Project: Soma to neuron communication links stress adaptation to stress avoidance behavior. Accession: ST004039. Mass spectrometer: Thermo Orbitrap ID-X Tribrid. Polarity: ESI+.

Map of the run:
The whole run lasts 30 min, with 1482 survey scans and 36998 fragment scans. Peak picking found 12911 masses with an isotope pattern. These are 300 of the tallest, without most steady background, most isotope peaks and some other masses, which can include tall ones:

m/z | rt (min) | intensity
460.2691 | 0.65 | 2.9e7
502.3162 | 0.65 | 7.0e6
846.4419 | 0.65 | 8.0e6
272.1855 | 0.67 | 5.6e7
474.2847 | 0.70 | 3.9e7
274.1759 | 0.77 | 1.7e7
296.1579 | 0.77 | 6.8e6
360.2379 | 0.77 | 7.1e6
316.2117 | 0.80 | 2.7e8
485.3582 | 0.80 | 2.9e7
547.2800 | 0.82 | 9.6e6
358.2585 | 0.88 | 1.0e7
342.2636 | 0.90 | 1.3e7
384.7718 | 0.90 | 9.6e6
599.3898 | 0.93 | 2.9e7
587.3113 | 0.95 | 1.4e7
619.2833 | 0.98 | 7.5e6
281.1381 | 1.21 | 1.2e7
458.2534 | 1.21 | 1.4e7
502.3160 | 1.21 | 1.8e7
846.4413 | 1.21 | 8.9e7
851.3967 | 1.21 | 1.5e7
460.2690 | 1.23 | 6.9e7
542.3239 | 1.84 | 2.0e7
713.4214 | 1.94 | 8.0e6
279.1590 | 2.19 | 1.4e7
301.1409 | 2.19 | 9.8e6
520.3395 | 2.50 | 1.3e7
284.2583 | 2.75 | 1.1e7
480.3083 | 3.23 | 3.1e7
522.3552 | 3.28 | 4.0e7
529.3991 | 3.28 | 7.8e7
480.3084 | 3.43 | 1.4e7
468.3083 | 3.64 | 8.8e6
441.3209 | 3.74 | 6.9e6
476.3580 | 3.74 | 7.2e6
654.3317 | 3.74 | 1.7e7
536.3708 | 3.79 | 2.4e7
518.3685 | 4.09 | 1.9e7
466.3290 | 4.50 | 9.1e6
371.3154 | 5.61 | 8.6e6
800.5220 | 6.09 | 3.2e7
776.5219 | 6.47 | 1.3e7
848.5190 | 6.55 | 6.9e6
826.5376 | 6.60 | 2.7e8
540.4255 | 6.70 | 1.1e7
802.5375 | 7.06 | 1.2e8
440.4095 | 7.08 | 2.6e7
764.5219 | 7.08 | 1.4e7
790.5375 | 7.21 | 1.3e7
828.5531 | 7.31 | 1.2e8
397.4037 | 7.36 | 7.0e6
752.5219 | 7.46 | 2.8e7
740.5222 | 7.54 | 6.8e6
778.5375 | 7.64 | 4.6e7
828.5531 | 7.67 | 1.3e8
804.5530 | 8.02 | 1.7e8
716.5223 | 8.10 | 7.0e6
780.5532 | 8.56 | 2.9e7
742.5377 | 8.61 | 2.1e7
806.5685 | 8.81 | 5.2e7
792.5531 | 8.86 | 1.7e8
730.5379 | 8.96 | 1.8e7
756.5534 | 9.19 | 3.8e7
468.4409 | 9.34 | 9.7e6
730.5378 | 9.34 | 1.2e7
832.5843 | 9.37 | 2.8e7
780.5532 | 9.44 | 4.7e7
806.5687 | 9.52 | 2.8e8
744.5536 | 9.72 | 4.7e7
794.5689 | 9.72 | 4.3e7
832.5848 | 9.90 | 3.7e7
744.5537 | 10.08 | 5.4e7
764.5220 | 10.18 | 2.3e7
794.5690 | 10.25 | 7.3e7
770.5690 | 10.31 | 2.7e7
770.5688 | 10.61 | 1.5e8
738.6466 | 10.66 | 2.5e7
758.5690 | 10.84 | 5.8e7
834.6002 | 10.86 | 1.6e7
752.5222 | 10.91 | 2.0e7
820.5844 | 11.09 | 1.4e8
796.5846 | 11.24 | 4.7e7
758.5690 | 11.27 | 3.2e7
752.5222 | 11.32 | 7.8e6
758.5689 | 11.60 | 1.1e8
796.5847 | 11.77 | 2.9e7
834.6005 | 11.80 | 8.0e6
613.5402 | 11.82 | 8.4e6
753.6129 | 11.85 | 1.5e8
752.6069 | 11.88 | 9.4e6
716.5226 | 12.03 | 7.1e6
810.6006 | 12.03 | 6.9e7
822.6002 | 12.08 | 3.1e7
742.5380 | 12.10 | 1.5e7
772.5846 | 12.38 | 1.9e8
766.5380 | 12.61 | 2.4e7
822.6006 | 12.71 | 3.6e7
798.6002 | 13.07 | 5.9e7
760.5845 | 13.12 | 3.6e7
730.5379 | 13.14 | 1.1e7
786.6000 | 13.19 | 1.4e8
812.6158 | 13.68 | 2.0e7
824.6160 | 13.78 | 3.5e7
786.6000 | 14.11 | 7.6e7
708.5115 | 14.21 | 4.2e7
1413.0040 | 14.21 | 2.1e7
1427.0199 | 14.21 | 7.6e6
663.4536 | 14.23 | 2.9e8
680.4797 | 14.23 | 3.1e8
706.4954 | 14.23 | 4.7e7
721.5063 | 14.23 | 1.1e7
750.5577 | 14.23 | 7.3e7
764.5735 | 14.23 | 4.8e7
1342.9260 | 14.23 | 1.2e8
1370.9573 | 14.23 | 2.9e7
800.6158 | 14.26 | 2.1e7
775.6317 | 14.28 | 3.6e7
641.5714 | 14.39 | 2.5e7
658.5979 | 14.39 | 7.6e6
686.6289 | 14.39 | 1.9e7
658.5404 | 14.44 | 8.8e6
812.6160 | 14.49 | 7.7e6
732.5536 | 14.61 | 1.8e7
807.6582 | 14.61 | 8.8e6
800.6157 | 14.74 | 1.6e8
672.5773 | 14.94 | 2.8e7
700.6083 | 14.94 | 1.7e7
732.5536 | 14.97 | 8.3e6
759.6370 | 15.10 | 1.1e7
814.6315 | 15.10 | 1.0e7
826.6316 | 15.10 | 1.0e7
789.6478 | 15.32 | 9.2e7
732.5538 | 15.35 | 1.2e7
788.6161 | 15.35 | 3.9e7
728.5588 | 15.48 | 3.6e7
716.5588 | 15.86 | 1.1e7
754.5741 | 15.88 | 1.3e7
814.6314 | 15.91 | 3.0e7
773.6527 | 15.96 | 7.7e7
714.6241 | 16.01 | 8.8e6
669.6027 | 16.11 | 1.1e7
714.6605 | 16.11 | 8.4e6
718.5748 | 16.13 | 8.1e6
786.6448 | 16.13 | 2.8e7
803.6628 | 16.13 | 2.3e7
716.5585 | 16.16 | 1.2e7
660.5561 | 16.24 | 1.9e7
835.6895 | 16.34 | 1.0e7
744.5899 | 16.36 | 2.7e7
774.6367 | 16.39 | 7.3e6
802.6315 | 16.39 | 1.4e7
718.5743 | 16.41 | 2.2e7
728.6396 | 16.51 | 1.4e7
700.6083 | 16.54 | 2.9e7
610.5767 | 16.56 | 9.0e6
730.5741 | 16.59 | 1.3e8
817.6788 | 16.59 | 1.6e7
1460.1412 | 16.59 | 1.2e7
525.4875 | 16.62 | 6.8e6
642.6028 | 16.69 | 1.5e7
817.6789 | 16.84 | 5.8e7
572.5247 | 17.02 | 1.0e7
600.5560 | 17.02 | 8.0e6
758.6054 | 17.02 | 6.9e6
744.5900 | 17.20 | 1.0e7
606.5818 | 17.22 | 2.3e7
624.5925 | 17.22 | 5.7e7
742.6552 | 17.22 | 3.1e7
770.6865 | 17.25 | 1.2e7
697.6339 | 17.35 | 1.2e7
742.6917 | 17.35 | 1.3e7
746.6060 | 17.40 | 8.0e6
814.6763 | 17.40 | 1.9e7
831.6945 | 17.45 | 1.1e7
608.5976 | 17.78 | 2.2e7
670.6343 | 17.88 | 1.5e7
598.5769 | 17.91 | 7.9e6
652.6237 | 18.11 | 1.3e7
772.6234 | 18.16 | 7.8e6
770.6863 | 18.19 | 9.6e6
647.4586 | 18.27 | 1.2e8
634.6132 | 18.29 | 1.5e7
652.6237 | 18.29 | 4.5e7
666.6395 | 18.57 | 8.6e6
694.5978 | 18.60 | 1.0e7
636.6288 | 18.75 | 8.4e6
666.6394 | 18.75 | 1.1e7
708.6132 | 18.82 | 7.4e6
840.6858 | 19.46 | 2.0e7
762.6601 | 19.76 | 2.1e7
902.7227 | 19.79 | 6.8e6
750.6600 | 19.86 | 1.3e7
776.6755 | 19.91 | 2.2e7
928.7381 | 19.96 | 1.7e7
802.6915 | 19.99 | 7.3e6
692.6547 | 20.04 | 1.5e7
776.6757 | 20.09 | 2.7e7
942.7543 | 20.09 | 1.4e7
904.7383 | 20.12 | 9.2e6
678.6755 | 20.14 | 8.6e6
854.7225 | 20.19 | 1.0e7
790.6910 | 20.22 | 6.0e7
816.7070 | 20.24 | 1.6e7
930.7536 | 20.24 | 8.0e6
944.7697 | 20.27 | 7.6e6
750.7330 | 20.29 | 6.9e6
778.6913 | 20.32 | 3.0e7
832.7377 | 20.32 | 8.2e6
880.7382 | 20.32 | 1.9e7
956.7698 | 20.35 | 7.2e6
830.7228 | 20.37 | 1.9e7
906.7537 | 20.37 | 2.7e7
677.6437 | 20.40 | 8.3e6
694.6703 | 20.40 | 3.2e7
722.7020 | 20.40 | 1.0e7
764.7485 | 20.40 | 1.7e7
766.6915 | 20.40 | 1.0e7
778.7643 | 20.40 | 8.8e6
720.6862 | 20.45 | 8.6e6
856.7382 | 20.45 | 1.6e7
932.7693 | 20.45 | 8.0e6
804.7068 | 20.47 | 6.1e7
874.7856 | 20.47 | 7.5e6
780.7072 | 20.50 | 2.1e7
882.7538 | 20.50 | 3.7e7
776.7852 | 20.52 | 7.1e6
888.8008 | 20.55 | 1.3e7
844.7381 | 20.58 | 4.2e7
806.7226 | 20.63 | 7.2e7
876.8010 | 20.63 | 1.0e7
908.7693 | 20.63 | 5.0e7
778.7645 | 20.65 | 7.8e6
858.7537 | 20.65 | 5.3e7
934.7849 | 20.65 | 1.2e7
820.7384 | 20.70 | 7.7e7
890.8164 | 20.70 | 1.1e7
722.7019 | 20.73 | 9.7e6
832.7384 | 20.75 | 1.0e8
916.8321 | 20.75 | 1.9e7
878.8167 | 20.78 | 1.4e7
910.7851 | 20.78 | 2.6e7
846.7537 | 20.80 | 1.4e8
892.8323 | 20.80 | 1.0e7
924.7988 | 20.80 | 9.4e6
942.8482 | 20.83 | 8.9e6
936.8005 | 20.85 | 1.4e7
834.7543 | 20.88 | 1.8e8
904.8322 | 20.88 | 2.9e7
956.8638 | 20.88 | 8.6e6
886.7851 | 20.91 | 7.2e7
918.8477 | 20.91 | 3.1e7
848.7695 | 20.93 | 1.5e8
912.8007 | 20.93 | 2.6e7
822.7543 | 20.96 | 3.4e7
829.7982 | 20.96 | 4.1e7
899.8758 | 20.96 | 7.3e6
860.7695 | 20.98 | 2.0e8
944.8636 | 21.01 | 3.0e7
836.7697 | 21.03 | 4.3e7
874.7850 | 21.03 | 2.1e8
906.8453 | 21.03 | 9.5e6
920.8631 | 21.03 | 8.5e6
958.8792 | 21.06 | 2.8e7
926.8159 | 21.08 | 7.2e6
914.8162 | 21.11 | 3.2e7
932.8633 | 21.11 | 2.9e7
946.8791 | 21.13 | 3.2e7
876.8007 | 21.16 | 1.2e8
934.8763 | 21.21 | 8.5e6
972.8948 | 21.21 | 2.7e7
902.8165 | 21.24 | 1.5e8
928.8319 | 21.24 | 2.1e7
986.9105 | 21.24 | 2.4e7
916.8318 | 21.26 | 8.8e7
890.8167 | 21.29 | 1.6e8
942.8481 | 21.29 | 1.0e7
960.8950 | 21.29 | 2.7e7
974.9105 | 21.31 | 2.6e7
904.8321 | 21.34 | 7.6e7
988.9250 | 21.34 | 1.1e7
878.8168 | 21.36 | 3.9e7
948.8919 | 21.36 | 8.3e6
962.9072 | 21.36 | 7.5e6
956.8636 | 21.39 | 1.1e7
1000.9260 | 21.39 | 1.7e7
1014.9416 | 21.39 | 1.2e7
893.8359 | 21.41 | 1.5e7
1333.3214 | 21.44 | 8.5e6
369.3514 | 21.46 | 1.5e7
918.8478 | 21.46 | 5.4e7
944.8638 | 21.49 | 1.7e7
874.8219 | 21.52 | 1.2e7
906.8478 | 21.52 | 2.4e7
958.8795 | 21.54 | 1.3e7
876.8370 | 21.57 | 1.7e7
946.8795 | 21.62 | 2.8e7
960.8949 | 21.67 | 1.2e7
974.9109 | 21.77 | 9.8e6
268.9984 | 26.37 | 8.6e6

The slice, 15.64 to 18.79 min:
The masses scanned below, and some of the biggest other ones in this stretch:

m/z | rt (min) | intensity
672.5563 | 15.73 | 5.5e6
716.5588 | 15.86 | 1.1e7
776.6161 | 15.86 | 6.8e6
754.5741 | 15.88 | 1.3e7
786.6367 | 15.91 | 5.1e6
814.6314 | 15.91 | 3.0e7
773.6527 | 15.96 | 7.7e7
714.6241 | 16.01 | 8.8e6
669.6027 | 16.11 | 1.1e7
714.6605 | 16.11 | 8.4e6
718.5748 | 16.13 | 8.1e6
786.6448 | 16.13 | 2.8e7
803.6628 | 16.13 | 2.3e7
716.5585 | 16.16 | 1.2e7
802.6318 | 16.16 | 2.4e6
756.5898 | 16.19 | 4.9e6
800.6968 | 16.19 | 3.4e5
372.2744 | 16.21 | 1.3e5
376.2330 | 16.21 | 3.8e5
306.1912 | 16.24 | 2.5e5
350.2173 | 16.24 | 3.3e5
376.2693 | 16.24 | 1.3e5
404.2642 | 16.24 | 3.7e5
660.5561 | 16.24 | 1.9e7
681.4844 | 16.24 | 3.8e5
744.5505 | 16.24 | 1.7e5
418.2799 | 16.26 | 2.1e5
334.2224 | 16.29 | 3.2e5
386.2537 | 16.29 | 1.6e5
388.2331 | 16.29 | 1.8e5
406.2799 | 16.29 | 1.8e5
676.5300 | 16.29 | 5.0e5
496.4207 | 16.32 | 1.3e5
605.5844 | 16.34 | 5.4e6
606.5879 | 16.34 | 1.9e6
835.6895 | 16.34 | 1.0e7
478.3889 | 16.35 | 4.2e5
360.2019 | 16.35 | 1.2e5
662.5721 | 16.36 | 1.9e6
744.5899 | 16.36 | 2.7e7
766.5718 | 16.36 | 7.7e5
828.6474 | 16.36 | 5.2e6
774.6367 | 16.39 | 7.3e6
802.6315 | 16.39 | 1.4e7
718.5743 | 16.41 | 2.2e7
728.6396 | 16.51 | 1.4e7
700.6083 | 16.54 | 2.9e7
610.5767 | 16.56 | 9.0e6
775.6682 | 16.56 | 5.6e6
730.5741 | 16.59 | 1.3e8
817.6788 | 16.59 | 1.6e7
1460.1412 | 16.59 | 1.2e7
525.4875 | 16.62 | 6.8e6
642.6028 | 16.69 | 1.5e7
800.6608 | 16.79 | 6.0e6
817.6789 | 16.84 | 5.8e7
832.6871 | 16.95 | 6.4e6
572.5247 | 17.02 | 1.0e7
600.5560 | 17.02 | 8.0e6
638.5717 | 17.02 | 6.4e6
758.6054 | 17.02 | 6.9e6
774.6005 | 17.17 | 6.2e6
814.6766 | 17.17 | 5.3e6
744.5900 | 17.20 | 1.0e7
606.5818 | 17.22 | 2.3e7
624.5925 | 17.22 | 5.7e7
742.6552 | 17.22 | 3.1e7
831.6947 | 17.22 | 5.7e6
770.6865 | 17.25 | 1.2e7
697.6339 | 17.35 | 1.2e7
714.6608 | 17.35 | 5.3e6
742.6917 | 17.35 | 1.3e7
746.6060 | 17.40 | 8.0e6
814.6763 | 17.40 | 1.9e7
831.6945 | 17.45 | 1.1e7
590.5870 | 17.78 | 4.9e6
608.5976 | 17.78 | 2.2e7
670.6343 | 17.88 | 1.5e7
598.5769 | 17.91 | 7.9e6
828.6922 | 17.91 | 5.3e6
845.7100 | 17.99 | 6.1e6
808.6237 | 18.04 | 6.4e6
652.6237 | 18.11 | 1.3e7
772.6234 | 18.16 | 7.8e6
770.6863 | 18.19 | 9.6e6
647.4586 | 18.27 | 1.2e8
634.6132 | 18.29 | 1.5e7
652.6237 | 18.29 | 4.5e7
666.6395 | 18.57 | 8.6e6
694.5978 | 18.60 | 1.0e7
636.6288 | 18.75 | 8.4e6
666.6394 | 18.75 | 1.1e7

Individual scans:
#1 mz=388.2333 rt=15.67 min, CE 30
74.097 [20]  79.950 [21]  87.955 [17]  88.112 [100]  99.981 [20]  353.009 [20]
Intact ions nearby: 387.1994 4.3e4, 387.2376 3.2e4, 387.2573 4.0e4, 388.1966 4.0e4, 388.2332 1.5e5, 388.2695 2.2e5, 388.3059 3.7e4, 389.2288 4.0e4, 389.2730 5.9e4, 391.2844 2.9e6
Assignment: Ion formula probably C19H34NO7+. Another ion of the same compound would help confirm this. (p = 0.58) The spectrum may be mixed.

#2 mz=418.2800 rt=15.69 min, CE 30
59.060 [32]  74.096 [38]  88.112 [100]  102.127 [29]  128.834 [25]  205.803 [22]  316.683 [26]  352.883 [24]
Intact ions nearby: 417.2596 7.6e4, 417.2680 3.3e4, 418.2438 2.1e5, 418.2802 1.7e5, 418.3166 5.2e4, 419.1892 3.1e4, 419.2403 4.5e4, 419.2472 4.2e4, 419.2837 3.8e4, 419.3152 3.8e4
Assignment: Ion formula probably C21H40NO7+. This scan alone may not settle the call. (p = 0.83) The spectrum may be mixed.

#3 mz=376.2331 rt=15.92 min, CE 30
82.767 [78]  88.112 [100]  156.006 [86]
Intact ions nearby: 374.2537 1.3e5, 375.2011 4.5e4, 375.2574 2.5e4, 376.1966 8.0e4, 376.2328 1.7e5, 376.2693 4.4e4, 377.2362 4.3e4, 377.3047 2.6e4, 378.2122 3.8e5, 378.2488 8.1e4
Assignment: Ion formula probably C18H34NO7+. This scan alone may not settle the call. (p = 0.88)

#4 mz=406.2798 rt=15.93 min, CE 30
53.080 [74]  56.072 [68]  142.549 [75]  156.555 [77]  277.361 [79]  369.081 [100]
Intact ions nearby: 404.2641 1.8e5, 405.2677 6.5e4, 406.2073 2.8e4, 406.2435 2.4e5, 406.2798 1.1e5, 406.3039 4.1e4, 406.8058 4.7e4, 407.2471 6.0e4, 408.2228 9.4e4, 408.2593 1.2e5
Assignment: Ion formula probably C20H40NO7+. This scan alone may not settle the call. Much of the strong signal is not assigned to this ion. The spectrum may be mixed.

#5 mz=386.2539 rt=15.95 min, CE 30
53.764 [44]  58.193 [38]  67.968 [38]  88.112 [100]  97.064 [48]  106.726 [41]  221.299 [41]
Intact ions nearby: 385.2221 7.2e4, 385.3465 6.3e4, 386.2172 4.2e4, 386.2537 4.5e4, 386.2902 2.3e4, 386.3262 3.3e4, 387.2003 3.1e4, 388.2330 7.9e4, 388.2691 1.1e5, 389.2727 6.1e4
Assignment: Ion formula probably C20H36NO6+. This scan alone may not settle the call. Much of the strong signal is not assigned to this ion. The spectrum may be mixed.

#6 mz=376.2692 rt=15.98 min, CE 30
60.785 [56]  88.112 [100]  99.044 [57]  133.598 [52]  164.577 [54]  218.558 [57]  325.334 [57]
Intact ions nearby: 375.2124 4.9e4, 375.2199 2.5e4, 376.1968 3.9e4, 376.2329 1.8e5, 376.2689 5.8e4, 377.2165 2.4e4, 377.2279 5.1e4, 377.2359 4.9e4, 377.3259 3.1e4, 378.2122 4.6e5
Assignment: Ion formula probably C19H38NO6+. Much of the strong signal is not assigned to this ion. The spectrum may be mixed.

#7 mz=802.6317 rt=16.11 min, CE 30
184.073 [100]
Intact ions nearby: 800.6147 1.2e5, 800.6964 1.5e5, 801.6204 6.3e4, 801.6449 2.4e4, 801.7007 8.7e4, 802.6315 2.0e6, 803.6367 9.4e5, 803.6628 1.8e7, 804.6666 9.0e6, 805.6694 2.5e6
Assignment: [M+H]+ of PC 37:1, C45H88NO8P. (p = 1.00)

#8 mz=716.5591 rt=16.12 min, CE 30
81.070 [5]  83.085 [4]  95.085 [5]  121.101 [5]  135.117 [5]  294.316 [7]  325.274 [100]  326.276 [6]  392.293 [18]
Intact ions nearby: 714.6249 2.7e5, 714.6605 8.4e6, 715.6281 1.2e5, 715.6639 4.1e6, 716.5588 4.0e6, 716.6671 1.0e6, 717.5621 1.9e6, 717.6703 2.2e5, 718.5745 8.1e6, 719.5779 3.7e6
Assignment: Ion formula C40H79NO7P+; adduct and structure open. (p = 0.99) Likely class: Glycerophospholipids.

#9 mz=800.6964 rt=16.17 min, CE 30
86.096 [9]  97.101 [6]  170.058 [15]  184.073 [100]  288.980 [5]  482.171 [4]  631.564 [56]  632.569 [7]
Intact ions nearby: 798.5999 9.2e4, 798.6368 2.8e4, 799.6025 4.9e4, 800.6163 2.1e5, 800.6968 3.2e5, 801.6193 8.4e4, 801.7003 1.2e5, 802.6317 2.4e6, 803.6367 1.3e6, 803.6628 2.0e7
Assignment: Small ions: 97.101 C7H13+, 86.096 C5H12N+. No formula scored well. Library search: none.

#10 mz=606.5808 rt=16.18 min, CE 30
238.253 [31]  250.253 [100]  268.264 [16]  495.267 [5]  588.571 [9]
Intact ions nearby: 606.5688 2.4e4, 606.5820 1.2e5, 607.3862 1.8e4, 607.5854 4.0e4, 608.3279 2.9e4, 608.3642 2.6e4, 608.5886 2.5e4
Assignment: Ion formula C39H76NO3+; adduct and structure open. (p = 1.00) Likely class: Sphingolipids.

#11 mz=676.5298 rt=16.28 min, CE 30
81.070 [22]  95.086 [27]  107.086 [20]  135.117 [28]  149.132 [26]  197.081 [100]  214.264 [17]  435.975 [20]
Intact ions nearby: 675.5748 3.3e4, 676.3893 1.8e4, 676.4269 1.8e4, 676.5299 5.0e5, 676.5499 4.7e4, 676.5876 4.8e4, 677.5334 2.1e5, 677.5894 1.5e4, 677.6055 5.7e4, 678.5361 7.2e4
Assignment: Small ions: 149.132 C11H17+, 135.117 C10H15+, 95.086 C7H11+, 81.070 C6H9+. No formula scored well. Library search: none.

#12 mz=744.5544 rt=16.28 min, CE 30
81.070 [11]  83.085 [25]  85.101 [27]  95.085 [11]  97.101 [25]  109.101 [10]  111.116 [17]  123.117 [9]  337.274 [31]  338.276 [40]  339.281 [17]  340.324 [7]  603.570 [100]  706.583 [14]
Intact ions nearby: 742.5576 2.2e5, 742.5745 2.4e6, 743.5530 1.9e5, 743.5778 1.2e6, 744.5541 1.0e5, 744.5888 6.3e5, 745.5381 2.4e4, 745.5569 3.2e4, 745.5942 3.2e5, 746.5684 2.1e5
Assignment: Small ions: 111.116 C8H15+, 97.101 C7H13+, 95.085 C7H11+, 85.101 C6H13+, 83.085 C6H11+. No formula scored well. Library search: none. The spectrum may be mixed.

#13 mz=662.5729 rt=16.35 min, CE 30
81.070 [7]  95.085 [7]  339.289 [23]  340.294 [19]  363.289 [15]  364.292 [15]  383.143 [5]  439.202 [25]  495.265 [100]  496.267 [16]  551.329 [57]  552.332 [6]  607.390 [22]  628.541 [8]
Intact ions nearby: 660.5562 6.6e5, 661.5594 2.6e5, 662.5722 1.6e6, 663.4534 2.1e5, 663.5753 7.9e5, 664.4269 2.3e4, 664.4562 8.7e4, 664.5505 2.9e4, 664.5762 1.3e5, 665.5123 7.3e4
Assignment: Ion formula C41H76NO5+; adduct and structure open. Much of the strong signal is not assigned to this ion.

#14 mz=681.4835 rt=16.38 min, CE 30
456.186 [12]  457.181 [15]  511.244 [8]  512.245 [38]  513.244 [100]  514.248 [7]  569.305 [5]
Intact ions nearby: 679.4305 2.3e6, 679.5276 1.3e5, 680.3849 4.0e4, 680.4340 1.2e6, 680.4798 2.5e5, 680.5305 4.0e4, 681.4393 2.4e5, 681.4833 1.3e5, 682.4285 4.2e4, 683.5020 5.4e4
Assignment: Ion formula probably C41H70KO5+. Another ion of the same compound would help confirm this. Much of the strong signal is not assigned to this ion. The spectrum may be mixed.

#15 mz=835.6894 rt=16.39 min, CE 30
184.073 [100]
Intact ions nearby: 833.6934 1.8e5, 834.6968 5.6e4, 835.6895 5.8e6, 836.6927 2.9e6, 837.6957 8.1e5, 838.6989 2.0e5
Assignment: Ion formula C46H96N2O8P+; adduct and structure open. (p = 0.99) Likely class: Glycerophospholipids.

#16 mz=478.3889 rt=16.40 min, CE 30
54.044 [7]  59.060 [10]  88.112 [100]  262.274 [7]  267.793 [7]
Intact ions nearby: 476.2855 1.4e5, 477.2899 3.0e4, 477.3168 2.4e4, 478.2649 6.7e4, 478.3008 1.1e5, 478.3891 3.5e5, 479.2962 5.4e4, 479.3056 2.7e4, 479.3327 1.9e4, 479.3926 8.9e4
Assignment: Ion formula C29H52NO4+; adduct and structure open. (p = 0.93) Likely class: Steroids and steroid derivatives.

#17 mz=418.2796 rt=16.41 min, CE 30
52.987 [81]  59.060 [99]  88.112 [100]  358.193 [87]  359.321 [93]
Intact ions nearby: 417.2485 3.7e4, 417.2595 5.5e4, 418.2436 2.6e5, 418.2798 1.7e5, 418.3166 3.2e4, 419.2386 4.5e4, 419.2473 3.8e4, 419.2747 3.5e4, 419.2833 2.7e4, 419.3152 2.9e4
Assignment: Ion formula probably C21H40NO7+. This scan alone may not settle the call. Much of the strong signal is not assigned to this ion. The spectrum may be mixed.

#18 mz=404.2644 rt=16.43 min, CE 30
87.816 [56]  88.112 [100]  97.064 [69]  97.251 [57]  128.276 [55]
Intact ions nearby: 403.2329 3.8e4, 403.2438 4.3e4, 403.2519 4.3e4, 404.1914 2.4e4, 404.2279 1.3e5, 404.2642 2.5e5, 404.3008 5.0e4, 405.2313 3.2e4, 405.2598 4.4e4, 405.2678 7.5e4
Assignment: Ion formula probably C20H38NO7+. This scan alone may not settle the call. (p = 0.86)

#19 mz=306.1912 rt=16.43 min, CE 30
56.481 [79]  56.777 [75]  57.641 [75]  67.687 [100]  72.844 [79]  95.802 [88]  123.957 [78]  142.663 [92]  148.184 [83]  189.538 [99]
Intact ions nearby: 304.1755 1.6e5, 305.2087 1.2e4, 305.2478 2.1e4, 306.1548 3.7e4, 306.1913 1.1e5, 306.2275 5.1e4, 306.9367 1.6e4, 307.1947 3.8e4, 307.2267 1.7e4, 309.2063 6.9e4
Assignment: Ion formula probably C14H28NO6+. This scan alone may not settle the call. Much of the strong signal is not assigned to this ion.

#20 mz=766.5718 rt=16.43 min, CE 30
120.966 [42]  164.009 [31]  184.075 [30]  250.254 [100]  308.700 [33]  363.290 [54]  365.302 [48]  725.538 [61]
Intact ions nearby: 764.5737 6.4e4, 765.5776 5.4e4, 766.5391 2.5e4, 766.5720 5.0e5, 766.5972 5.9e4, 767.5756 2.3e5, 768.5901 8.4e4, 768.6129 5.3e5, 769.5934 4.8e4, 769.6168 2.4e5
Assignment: Ion formula probably C42H82NNaO7P+. This scan alone may not settle the call.

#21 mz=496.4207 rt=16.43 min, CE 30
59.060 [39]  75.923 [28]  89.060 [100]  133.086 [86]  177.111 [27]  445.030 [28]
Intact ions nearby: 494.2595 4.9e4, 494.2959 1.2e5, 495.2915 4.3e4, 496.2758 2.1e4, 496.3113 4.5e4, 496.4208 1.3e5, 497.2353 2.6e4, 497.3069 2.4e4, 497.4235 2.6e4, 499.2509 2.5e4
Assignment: [M+NH4]+ of C26H54O7; a weak lead is 3,6,9,12,15,18-Hexaoxadotriacontan-1-ol, CCCCCCCCCCCCCCOCCOCCOCCOCCOCCOCCO or something close to it. (p = 0.51). Likely class: Organooxygen compounds.
Ranked candidates for C26H54O7 [M+NH4]+: 3,6,9,12,15,18-Hexaoxadotriacontan-1-ol, CCCCCCCCCCCCCCOCCOCCOCCOCCOCCOCCO (0.27) | not listed (0.73)

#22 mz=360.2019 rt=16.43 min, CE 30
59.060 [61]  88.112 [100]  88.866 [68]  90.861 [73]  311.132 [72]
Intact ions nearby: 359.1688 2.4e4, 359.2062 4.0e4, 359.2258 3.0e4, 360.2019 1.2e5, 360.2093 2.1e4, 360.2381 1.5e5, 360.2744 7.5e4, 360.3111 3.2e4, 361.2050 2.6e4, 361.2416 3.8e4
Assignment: Ion formula probably C17H30NO7+. Another ion of the same compound would help confirm this. Much of the strong signal is not assigned to this ion. The spectrum may be mixed.

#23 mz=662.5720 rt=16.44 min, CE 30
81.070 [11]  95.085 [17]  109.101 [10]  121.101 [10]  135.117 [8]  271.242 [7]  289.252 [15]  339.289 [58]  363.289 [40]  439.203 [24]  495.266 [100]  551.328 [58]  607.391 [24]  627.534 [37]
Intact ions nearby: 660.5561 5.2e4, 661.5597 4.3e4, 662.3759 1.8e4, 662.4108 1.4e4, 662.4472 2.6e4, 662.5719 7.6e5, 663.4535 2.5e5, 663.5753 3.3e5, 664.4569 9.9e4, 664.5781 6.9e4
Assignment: Lipid: DG 18:1_20:3 (C41H72O5, [M+NH4]+). Double-bond positions are not determined.

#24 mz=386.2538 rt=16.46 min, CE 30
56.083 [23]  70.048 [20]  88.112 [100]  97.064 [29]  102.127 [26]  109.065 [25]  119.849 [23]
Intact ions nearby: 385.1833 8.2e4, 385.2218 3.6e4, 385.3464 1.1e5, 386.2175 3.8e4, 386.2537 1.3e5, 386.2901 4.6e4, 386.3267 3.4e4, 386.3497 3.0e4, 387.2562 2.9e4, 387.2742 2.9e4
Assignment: Ion formula probably C20H36NO6+. Another ion of the same compound would help confirm this. (p = 0.80) The spectrum may be mixed.

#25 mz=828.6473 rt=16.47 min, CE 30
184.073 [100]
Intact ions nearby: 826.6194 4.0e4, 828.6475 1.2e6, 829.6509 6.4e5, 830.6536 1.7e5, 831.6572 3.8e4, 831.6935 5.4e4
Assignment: Ion formula probably C47H91NO8P+.

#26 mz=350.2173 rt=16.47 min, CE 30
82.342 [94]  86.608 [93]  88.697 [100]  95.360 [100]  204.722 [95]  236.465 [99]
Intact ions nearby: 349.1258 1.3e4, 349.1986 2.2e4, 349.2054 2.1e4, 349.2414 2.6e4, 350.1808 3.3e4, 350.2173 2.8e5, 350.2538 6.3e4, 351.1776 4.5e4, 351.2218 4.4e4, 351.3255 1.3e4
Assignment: Ion formula probably C16H32NO7+. This scan alone may not settle the call. Much of the strong signal is not assigned to this ion.

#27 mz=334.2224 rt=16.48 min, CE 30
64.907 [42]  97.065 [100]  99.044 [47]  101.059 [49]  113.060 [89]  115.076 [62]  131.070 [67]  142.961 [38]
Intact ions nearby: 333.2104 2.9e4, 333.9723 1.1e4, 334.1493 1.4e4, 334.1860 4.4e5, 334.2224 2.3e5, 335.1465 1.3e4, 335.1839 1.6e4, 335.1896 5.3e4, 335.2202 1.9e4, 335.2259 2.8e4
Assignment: Ion formula C16H32NO6+; adduct and structure open. (p = 0.95)

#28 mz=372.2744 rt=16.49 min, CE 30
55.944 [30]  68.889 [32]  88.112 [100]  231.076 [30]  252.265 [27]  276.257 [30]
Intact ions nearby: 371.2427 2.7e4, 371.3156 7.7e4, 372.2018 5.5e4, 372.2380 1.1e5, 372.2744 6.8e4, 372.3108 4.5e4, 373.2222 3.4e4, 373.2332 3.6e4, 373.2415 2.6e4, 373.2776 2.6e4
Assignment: Ion formula probably C20H38NO5+. The spectrum may be mixed.

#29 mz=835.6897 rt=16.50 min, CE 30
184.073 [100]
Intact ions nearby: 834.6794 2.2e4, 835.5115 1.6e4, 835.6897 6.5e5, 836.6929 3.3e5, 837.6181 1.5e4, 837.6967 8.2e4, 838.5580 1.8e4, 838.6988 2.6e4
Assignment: Ion formula C46H96N2O8P+; adduct and structure open. (p = 0.99)

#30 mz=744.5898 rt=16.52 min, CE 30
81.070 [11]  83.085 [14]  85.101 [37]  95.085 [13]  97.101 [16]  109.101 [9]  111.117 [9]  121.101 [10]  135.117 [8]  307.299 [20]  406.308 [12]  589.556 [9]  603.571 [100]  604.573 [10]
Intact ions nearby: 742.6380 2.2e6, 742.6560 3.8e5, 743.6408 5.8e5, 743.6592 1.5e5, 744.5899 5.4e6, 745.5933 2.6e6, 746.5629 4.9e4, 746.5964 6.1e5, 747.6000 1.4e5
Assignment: Ion formula probably C42H83NO7P+.

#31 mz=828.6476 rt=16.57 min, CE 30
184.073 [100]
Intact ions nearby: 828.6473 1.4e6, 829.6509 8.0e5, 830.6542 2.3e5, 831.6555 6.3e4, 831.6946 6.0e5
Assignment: Ion formula probably C47H91NO8P+.

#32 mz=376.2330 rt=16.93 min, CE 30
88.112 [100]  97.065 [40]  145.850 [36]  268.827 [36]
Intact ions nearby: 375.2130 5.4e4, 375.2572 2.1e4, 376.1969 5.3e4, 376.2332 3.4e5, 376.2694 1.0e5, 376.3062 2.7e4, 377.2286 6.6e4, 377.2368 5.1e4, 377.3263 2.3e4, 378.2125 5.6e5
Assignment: Ion formula probably C18H34NO7+. This scan alone may not settle the call. (p = 0.83)

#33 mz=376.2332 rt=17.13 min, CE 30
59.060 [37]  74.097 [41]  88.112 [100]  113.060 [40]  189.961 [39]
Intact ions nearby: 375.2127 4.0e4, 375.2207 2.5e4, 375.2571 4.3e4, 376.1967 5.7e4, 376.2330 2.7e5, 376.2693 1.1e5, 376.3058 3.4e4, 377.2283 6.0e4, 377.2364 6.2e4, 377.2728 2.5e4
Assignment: Ion formula probably C18H34NO7+. This scan alone may not settle the call. (p = 0.85)

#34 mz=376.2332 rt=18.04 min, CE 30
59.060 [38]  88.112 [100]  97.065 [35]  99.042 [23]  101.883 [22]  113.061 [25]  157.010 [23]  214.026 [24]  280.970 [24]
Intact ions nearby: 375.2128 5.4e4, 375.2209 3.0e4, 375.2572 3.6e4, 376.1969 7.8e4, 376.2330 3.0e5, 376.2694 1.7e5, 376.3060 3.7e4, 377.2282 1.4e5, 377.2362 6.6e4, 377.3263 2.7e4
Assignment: Ion formula probably C18H34NO7+. The call may need more than this one scan.

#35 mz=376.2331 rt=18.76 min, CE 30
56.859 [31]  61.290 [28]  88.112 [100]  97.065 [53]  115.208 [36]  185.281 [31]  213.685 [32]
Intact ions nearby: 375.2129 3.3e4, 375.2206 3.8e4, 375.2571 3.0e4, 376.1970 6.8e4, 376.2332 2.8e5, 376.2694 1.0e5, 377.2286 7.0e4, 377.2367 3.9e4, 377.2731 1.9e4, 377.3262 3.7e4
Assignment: Ion formula probably C18H34NO7+. This scan alone may not settle the call. Much of the strong signal is not assigned to this ion.

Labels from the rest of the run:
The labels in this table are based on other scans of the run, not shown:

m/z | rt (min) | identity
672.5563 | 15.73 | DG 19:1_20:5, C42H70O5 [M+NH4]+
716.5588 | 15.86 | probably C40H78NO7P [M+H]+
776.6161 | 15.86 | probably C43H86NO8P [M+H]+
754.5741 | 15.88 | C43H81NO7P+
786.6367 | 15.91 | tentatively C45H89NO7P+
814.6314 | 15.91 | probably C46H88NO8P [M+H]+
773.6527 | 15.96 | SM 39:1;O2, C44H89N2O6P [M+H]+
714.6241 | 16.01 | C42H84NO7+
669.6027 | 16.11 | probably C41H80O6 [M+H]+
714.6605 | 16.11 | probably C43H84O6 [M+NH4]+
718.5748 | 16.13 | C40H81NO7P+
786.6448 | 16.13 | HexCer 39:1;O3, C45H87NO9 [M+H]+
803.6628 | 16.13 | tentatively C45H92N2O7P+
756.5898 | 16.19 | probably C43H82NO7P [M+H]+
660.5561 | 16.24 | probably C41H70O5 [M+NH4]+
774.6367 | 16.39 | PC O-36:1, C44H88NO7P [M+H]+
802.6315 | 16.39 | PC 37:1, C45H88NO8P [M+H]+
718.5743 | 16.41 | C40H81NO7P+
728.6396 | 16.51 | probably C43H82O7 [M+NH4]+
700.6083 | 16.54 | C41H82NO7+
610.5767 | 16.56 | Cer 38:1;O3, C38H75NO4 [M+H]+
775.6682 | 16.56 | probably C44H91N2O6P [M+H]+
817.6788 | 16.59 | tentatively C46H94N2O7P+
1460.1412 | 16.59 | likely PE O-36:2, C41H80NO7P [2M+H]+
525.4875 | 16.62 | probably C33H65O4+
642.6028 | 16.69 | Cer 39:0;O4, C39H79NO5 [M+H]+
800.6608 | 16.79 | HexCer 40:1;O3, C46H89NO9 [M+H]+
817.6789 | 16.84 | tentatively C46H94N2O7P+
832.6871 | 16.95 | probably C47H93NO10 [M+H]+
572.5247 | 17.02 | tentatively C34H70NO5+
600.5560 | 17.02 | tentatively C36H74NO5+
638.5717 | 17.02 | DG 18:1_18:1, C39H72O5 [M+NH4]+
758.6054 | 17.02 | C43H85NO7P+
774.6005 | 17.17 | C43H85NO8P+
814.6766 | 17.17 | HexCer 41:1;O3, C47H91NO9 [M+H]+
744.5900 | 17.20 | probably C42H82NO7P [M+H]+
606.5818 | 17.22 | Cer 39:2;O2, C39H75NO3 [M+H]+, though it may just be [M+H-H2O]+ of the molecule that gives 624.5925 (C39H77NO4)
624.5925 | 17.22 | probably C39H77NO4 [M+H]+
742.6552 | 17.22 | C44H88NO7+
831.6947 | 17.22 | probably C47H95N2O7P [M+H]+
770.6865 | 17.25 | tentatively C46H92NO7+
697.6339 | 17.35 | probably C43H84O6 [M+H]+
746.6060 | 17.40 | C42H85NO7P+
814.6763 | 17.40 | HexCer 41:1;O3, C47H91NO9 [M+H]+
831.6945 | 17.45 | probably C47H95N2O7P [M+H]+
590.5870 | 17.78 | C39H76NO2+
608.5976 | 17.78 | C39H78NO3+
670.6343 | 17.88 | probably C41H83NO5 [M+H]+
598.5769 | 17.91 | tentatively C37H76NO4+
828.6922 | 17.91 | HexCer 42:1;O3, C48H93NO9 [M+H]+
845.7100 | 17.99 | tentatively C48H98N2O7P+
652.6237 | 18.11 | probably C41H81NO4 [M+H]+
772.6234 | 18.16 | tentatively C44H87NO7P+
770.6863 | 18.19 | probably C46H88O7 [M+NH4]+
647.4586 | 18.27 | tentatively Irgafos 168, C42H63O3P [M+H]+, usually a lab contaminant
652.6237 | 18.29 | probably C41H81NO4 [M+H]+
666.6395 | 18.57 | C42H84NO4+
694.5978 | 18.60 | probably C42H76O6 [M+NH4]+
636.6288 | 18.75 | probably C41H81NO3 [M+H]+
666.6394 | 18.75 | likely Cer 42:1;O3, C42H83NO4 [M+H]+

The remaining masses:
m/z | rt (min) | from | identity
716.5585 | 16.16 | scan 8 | C40H79NO7P+
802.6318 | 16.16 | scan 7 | PC 37:1, C45H88NO8P [M+H]+
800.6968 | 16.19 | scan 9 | unlabelled
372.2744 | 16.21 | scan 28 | tentatively C20H38NO5+ (the spectrum may be mixed)
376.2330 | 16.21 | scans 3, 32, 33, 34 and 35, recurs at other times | tentatively C18H34NO7+ (perhaps background, or a peak's tail)
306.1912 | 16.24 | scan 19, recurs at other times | tentatively C14H28NO6+ (the spectrum may be mixed) (perhaps background, or a peak's tail)
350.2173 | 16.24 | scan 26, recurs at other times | tentatively C16H32NO7+ (the spectrum may be mixed) (perhaps background, or a peak's tail)
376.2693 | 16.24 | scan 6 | tentatively C19H38NO6+ (the spectrum may be mixed)
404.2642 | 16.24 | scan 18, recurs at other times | tentatively C20H38NO7+ (perhaps background, or a peak's tail)
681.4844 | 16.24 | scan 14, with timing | probably [M+K]+ of the molecule that gives 660.5561 (C41H70O5)
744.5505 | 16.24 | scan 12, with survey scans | probably an isotope peak of 741.5543
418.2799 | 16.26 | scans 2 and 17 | tentatively C21H40NO7+ (the spectrum may be mixed)
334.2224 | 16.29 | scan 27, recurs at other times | C16H32NO6+ (perhaps background, or a peak's tail)
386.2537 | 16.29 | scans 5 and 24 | tentatively C20H36NO6+ (the spectrum may be mixed)
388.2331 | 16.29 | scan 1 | tentatively C19H34NO7+ (the spectrum may be mixed)
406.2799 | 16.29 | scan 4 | tentatively C20H40NO7+ (the spectrum may be mixed)
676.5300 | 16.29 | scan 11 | unlabelled
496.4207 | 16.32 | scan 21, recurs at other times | tentatively 3,6,9,12,15,18-Hexaoxadotriacontan-1-ol or an isomer, C26H54O7 [M+NH4]+, usually a lab contaminant (perhaps background, or a peak's tail)
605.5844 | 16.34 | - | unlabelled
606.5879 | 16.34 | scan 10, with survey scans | probably an isotope peak of 605.5844, and not the ion that its scan alone suggests
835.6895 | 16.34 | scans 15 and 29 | C46H96N2O8P+
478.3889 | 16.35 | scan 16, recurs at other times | C29H52NO4+ (perhaps background, or a peak's tail)
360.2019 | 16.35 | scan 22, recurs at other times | tentatively C17H30NO7+ (the spectrum may be mixed) (perhaps background, or a peak's tail)
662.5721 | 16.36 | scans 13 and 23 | DG 18:1_20:3, C41H72O5 [M+NH4]+
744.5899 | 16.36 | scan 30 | tentatively C42H83NO7P+
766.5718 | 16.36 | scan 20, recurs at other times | tentatively C42H82NNaO7P+ (perhaps background, or a peak's tail)
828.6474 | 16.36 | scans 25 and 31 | tentatively C47H91NO8P+
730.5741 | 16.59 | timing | probably [M+H]+ of the molecule that gives 1460.1412 (likely PE O-36:2)
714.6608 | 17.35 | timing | probably [M+NH4]+ of the molecule that gives 697.6339 (C43H84O6)
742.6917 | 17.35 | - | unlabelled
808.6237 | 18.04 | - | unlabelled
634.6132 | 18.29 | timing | probably [M+H-H2O]+ of the molecule that gives 652.6237 (C41H81NO4)

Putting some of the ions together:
- At 16.24 min, 2 masses probably come from one molecule, C41H70O5: 660.5561 [M+NH4]+ and 681.4844 [M+K]+.
- At 16.59 min, 2 masses probably come from one molecule, likely PE O-36:2 (C41H80NO7P): 1460.1412 [2M+H]+ and 730.5741 [M+H]+.
- At 17.35 min, 2 masses probably come from one molecule, C43H84O6: 697.6339 [M+H]+ and 714.6608 [M+NH4]+.
- At 18.29 min, 2 masses probably come from one molecule, C41H81NO4: 652.6237 [M+H]+ and 634.6132 [M+H-H2O]+.